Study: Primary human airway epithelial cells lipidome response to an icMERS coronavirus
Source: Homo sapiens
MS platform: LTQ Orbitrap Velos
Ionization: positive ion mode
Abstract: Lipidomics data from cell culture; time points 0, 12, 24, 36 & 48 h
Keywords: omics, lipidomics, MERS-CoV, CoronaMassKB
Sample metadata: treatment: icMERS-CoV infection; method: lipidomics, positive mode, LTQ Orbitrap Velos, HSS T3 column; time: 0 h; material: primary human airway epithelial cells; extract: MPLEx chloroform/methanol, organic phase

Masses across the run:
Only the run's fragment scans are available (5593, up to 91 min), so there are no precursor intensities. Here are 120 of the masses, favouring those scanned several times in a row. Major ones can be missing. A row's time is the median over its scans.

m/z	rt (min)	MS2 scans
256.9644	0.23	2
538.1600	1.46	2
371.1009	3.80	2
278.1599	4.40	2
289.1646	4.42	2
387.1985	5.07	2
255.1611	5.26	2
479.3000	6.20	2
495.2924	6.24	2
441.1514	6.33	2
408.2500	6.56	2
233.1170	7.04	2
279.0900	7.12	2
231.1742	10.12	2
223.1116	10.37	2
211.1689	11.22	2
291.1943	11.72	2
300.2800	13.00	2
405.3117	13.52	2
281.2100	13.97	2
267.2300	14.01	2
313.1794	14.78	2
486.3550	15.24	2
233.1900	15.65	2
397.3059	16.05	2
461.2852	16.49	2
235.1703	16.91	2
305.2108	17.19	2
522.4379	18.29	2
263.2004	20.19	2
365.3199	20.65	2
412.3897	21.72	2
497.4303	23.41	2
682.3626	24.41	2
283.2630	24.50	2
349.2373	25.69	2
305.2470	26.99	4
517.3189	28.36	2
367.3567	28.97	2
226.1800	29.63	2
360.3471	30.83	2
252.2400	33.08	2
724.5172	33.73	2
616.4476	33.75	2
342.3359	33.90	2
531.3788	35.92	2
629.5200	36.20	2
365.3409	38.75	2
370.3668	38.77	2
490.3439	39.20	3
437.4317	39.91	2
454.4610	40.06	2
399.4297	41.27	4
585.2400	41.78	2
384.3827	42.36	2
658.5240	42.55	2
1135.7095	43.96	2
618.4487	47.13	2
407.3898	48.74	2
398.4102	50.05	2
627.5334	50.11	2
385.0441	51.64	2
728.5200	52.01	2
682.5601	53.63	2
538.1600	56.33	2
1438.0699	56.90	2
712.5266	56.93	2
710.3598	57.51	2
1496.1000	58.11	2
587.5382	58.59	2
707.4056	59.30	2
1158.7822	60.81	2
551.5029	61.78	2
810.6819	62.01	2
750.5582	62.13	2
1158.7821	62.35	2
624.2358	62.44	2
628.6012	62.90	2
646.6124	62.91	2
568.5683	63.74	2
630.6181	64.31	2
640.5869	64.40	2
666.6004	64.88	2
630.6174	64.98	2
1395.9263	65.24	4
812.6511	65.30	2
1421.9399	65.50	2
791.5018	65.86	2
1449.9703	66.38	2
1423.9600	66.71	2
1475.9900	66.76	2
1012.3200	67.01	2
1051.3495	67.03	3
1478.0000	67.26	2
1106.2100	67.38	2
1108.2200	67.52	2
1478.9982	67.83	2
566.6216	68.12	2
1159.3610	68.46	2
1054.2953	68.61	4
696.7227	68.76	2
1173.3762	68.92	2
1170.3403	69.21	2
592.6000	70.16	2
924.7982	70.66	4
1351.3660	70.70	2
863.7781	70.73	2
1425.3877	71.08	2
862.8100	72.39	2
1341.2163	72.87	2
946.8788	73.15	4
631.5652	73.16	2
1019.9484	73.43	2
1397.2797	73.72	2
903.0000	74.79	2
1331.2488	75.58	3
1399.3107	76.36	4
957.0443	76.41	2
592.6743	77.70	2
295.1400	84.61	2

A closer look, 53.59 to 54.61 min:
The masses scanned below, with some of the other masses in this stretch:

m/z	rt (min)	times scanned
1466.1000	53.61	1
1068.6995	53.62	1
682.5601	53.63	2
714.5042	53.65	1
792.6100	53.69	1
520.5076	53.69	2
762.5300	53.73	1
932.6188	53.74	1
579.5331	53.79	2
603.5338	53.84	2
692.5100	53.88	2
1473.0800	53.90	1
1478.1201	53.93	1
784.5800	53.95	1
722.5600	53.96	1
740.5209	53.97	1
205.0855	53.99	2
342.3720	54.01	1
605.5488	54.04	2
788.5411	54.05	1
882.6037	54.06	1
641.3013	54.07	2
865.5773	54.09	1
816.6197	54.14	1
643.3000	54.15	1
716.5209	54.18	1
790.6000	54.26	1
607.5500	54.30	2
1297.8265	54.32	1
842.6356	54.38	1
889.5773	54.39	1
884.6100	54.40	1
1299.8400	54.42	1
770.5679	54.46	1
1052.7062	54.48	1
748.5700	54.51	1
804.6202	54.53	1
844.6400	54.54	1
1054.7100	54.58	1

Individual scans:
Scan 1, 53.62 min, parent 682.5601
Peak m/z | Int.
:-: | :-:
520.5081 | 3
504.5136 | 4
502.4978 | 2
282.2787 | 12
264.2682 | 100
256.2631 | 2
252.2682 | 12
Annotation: A weak lead: HexCer 34:1;O2, C40H77NO8, [M+H-H2O]+. (p = 0.63).
Peak formulas, by exact mass:
  282.2787 = C18H36NO+
  264.2682 = C18H34N+
  252.2682 = C17H34N+

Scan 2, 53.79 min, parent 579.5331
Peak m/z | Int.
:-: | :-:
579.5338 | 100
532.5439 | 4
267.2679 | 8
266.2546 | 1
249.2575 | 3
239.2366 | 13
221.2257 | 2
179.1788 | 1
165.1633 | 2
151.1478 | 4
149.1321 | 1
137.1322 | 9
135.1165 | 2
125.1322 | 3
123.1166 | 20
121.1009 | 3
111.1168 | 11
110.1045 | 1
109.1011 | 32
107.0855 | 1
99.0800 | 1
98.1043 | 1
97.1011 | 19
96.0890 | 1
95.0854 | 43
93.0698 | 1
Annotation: Best ion formula, uncertain: C37H71O4+.
Peak formulas, by exact mass:
  579.5338 = precursor
  267.2679 = C18H35O+
  249.2575 = C18H33+
  239.2366 = C16H31O+
  221.2257 = C16H29+
  165.1633 = C12H21+
  151.1478 = C11H19+
  137.1322 = C10H17+
  135.1165 = C10H15+
  125.1322 = C9H17+
  123.1166 = C9H15+
  121.1009 = C9H13+
  111.1168 = C8H15+
  109.1011 = C8H13+
  97.1011 = C7H13+
  95.0854 = C7H11+

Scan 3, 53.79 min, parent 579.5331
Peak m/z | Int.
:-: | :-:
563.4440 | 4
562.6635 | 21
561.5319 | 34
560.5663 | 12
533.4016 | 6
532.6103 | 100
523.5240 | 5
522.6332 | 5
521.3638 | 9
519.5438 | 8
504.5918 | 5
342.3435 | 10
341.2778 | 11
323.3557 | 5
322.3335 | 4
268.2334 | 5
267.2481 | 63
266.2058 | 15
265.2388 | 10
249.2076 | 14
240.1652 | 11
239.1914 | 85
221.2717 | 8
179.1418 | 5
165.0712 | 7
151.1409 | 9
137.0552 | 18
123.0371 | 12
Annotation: The ion is C37H71O4+. A better scan would help confirm this.

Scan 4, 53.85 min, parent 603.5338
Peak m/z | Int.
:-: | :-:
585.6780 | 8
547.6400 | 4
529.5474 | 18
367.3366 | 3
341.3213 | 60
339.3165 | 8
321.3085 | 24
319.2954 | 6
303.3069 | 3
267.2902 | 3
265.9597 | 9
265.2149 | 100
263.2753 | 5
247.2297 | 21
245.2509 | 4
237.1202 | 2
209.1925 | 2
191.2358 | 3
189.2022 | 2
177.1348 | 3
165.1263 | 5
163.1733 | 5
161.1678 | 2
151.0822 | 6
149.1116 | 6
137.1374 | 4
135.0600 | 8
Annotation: Best ion formula, uncertain: C39H71O4+. (p = 0.59).
Peak formulas, by exact mass:
  341.3213 = C25H41+
  265.2149 = C17H29O2+
  165.1263 = C11H17O+

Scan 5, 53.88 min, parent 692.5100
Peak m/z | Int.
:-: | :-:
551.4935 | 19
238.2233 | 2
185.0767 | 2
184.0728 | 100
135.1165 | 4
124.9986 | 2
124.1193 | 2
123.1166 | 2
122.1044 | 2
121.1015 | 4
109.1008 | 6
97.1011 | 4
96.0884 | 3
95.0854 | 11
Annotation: Mass differences fit C2H8NO4P to 551.4935. Fragments with one fitting formula: 109.1008 C8H13+, 95.0854 C7H11+. No formula scored well. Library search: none.

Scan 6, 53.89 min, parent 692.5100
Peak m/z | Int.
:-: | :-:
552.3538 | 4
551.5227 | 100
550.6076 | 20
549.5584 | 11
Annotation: Reads as inorganic or metal-containing ion. (p = 0.65)

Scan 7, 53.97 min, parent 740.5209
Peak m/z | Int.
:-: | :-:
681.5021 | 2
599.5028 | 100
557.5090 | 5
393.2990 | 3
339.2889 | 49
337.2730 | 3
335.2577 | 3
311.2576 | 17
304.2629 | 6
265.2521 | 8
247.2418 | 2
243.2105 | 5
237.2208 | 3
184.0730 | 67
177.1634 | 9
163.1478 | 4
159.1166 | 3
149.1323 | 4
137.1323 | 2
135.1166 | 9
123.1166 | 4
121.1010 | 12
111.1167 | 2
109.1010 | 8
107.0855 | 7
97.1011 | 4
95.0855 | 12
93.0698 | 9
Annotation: The ion is C41H75NO8P+. (p = 1.00). Likely class: Glycerophospholipids.
Peak formulas, by exact mass:
  599.5028 = C39H67O4+
  339.2889 = C21H39O3+
  311.2576 = C19H35O3+
  304.2629 = C20H34NO+
  265.2521 = C18H33O+
  243.2105 = C18H27+
  184.0730 = C5H15NO4P+
  177.1634 = C13H21+
  149.1323 = C11H17+
  135.1166 = C10H15+
  123.1166 = C9H15+
  121.1010 = C9H13+
  109.1010 = C8H13+
  107.0855 = C8H11+
  95.0855 = C7H11+
  93.0698 = C7H9+

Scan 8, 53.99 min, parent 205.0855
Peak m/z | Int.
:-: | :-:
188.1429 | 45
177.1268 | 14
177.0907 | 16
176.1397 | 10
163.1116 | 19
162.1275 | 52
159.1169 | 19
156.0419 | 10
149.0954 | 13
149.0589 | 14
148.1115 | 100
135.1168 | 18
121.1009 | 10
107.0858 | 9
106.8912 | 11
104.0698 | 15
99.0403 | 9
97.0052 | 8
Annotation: Best ion formula, uncertain: C12H13O3+. This spectrum alone may not be enough to confirm it.

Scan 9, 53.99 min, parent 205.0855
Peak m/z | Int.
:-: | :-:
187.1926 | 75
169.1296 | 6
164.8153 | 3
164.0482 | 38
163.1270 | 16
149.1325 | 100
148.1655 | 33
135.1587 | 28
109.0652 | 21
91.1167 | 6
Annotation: Best ion formula, uncertain: C12H13O3+. Some main peaks are unassigned, so the spectrum may be mixed.

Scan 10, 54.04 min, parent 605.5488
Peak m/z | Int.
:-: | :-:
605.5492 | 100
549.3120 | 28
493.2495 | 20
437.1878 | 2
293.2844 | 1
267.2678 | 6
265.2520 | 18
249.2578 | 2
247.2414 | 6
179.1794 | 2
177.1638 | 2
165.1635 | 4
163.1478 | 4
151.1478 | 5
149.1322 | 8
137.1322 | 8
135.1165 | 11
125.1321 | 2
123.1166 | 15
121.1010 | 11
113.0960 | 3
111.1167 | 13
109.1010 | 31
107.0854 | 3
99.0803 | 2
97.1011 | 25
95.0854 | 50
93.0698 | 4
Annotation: Best ion formula, uncertain: C39H73O4+. (p = 0.59).
Peak formulas, by exact mass:
  605.5492 = precursor
  267.2678 = C18H35O+
  265.2520 = C18H33O+
  247.2414 = C18H31+
  165.1635 = C12H21+
  163.1478 = C12H19+
  151.1478 = C11H19+
  149.1322 = C11H17+
  137.1322 = C10H17+
  135.1165 = C10H15+
  123.1166 = C9H15+
  121.1010 = C9H13+
  113.0960 = C7H13O+
  111.1167 = C8H15+
  109.1010 = C8H13+
  107.0854 = C8H11+
  97.1011 = C7H13+
  95.0854 = C7H11+
  93.0698 = C7H9+

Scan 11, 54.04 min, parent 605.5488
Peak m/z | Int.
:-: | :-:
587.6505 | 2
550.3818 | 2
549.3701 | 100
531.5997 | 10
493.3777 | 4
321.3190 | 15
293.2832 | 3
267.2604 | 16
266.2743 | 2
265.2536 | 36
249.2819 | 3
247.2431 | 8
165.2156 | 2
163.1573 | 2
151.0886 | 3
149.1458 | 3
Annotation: Best ion formula, uncertain: C39H73O4+.

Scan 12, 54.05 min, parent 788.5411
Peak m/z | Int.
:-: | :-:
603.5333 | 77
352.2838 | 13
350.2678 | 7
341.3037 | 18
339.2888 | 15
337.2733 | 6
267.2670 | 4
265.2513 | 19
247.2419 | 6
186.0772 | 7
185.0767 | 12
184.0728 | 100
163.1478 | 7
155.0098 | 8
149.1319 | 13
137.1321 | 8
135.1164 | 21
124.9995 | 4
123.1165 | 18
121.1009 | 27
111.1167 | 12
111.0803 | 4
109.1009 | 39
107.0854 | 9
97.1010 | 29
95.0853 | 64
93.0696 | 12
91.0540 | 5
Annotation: PS 36:2, C42H78NO10P, [M+H]+; phosphatidylserine by its class-specific fragments. Only the total of carbons and double bonds is known.
Peak formulas, by exact mass:
  603.5333 = C39H71O4+
  352.2838 = C21H38NO3+
  350.2678 = C21H36NO3+
  341.3037 = C21H41O3+
  339.2888 = C21H39O3+
  337.2733 = C21H37O3+
  265.2513 = C18H33O+
  247.2419 = C18H31+
  163.1478 = C12H19+
  155.0098 = C3H8O5P+
  149.1319 = C11H17+
  137.1321 = C10H17+
  135.1164 = C10H15+
  123.1165 = C9H15+
  121.1009 = C9H13+
  111.1167 = C8H15+
  109.1009 = C8H13+
  107.0854 = C8H11+
  97.1010 = C7H13+
  95.0853 = C7H11+
  93.0696 = C7H9+
  91.0540 = C7H7+

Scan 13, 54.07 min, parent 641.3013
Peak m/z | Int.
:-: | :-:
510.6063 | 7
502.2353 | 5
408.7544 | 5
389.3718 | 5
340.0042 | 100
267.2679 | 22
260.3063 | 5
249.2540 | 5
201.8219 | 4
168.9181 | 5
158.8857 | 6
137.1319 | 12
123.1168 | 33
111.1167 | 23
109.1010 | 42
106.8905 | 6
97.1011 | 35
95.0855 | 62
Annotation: Fragments with one fitting formula: 137.1319 C10H17+, 123.1168 C9H15+, 111.1167 C8H15+, 109.1010 C8H13+, 97.1011 C7H13+, 95.0855 C7H11+. No formula scored well. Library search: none.

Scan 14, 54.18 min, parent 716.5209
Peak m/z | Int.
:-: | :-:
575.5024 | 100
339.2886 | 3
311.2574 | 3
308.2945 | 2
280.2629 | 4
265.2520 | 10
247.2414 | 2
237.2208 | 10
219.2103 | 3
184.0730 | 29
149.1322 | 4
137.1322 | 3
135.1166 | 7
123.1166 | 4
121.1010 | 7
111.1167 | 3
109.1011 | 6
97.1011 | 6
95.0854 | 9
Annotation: The ion is C39H75NO8P+. (p = 1.00). Likely class: Glycerophospholipids.
Peak formulas, by exact mass:
  575.5024 = C37H67O4+
  280.2629 = C18H34NO+
  265.2520 = C18H33O+
  237.2208 = C16H29O+
  184.0730 = C5H15NO4P+
  149.1322 = C11H17+
  135.1166 = C10H15+
  123.1166 = C9H15+
  121.1010 = C9H13+
  109.1011 = C8H13+
  97.1011 = C7H13+
  95.0854 = C7H11+

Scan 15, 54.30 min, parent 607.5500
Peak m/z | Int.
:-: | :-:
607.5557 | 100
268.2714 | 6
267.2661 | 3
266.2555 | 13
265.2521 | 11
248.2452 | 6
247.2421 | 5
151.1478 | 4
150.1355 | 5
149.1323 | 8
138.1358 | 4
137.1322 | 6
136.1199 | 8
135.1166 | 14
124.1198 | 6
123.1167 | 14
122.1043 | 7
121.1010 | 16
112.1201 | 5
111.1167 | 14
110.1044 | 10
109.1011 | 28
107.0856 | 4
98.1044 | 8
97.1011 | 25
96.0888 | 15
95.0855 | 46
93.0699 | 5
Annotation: Fragments with one fitting formula: 151.1478 C11H19+, 149.1323 C11H17+, 137.1322 C10H17+, 135.1166 C10H15+, 123.1167 C9H15+, 121.1010 C9H13+, 111.1167 C8H15+, 109.1011 C8H13+, 107.0856 C8H11+, 97.1011 C7H13+, 95.0855 C7H11+, 93.0699 C7H9+. No formula scored well. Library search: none.

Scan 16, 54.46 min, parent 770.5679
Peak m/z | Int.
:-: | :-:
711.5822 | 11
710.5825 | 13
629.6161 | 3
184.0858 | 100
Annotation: Best ion formula, uncertain: C43H81NO8P+.

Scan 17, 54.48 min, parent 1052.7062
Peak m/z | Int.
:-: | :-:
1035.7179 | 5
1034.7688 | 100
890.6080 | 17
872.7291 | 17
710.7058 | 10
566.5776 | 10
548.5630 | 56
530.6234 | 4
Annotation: Best ion formula, uncertain: C54H102NO18+. A better scan would help confirm this. Some main peaks are unassigned, so the spectrum may be mixed.

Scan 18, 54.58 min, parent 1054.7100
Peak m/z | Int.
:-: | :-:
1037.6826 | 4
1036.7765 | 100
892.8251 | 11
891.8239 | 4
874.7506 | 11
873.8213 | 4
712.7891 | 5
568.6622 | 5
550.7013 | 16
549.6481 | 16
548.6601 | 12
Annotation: Best ion formula, uncertain: C54H102NO18+. The selected precursor is its M+2 isotope peak.

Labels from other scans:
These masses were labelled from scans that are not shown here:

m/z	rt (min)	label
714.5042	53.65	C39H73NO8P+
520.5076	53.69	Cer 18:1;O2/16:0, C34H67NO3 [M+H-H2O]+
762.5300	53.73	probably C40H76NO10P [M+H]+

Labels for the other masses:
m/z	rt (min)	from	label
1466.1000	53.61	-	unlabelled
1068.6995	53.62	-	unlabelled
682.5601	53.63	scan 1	tentatively HexCer 34:1;O2, C40H77NO8 [M+H-H2O]+
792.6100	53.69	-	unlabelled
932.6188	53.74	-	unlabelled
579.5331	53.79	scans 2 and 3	tentatively C37H71O4+
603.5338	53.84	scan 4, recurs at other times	tentatively C39H71O4+ (perhaps background, or a peak's tail)
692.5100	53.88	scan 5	unlabelled
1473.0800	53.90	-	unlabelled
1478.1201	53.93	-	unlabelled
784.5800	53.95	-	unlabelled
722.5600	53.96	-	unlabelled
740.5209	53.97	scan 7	C41H75NO8P+
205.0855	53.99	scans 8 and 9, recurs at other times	tentatively C12H13O3+ (perhaps background, or a peak's tail)
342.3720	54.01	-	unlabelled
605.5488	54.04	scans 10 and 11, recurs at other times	tentatively C39H73O4+ (perhaps background, or a peak's tail)
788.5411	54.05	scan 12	PS 36:2, C42H78NO10P [M+H]+
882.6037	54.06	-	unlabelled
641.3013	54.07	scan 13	unlabelled
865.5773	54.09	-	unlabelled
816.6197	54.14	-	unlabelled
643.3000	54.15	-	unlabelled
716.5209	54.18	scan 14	C39H75NO8P+
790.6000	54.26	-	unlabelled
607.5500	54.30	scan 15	unlabelled
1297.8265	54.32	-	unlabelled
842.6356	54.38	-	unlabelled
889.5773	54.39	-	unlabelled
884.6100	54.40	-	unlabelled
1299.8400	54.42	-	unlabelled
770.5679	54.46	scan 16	tentatively C43H81NO8P+
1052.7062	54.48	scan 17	tentatively C54H102NO18+ (the spectrum may be mixed)
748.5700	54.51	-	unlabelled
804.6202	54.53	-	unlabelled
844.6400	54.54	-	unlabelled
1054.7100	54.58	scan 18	perhaps an isotope peak of C54H102NO18+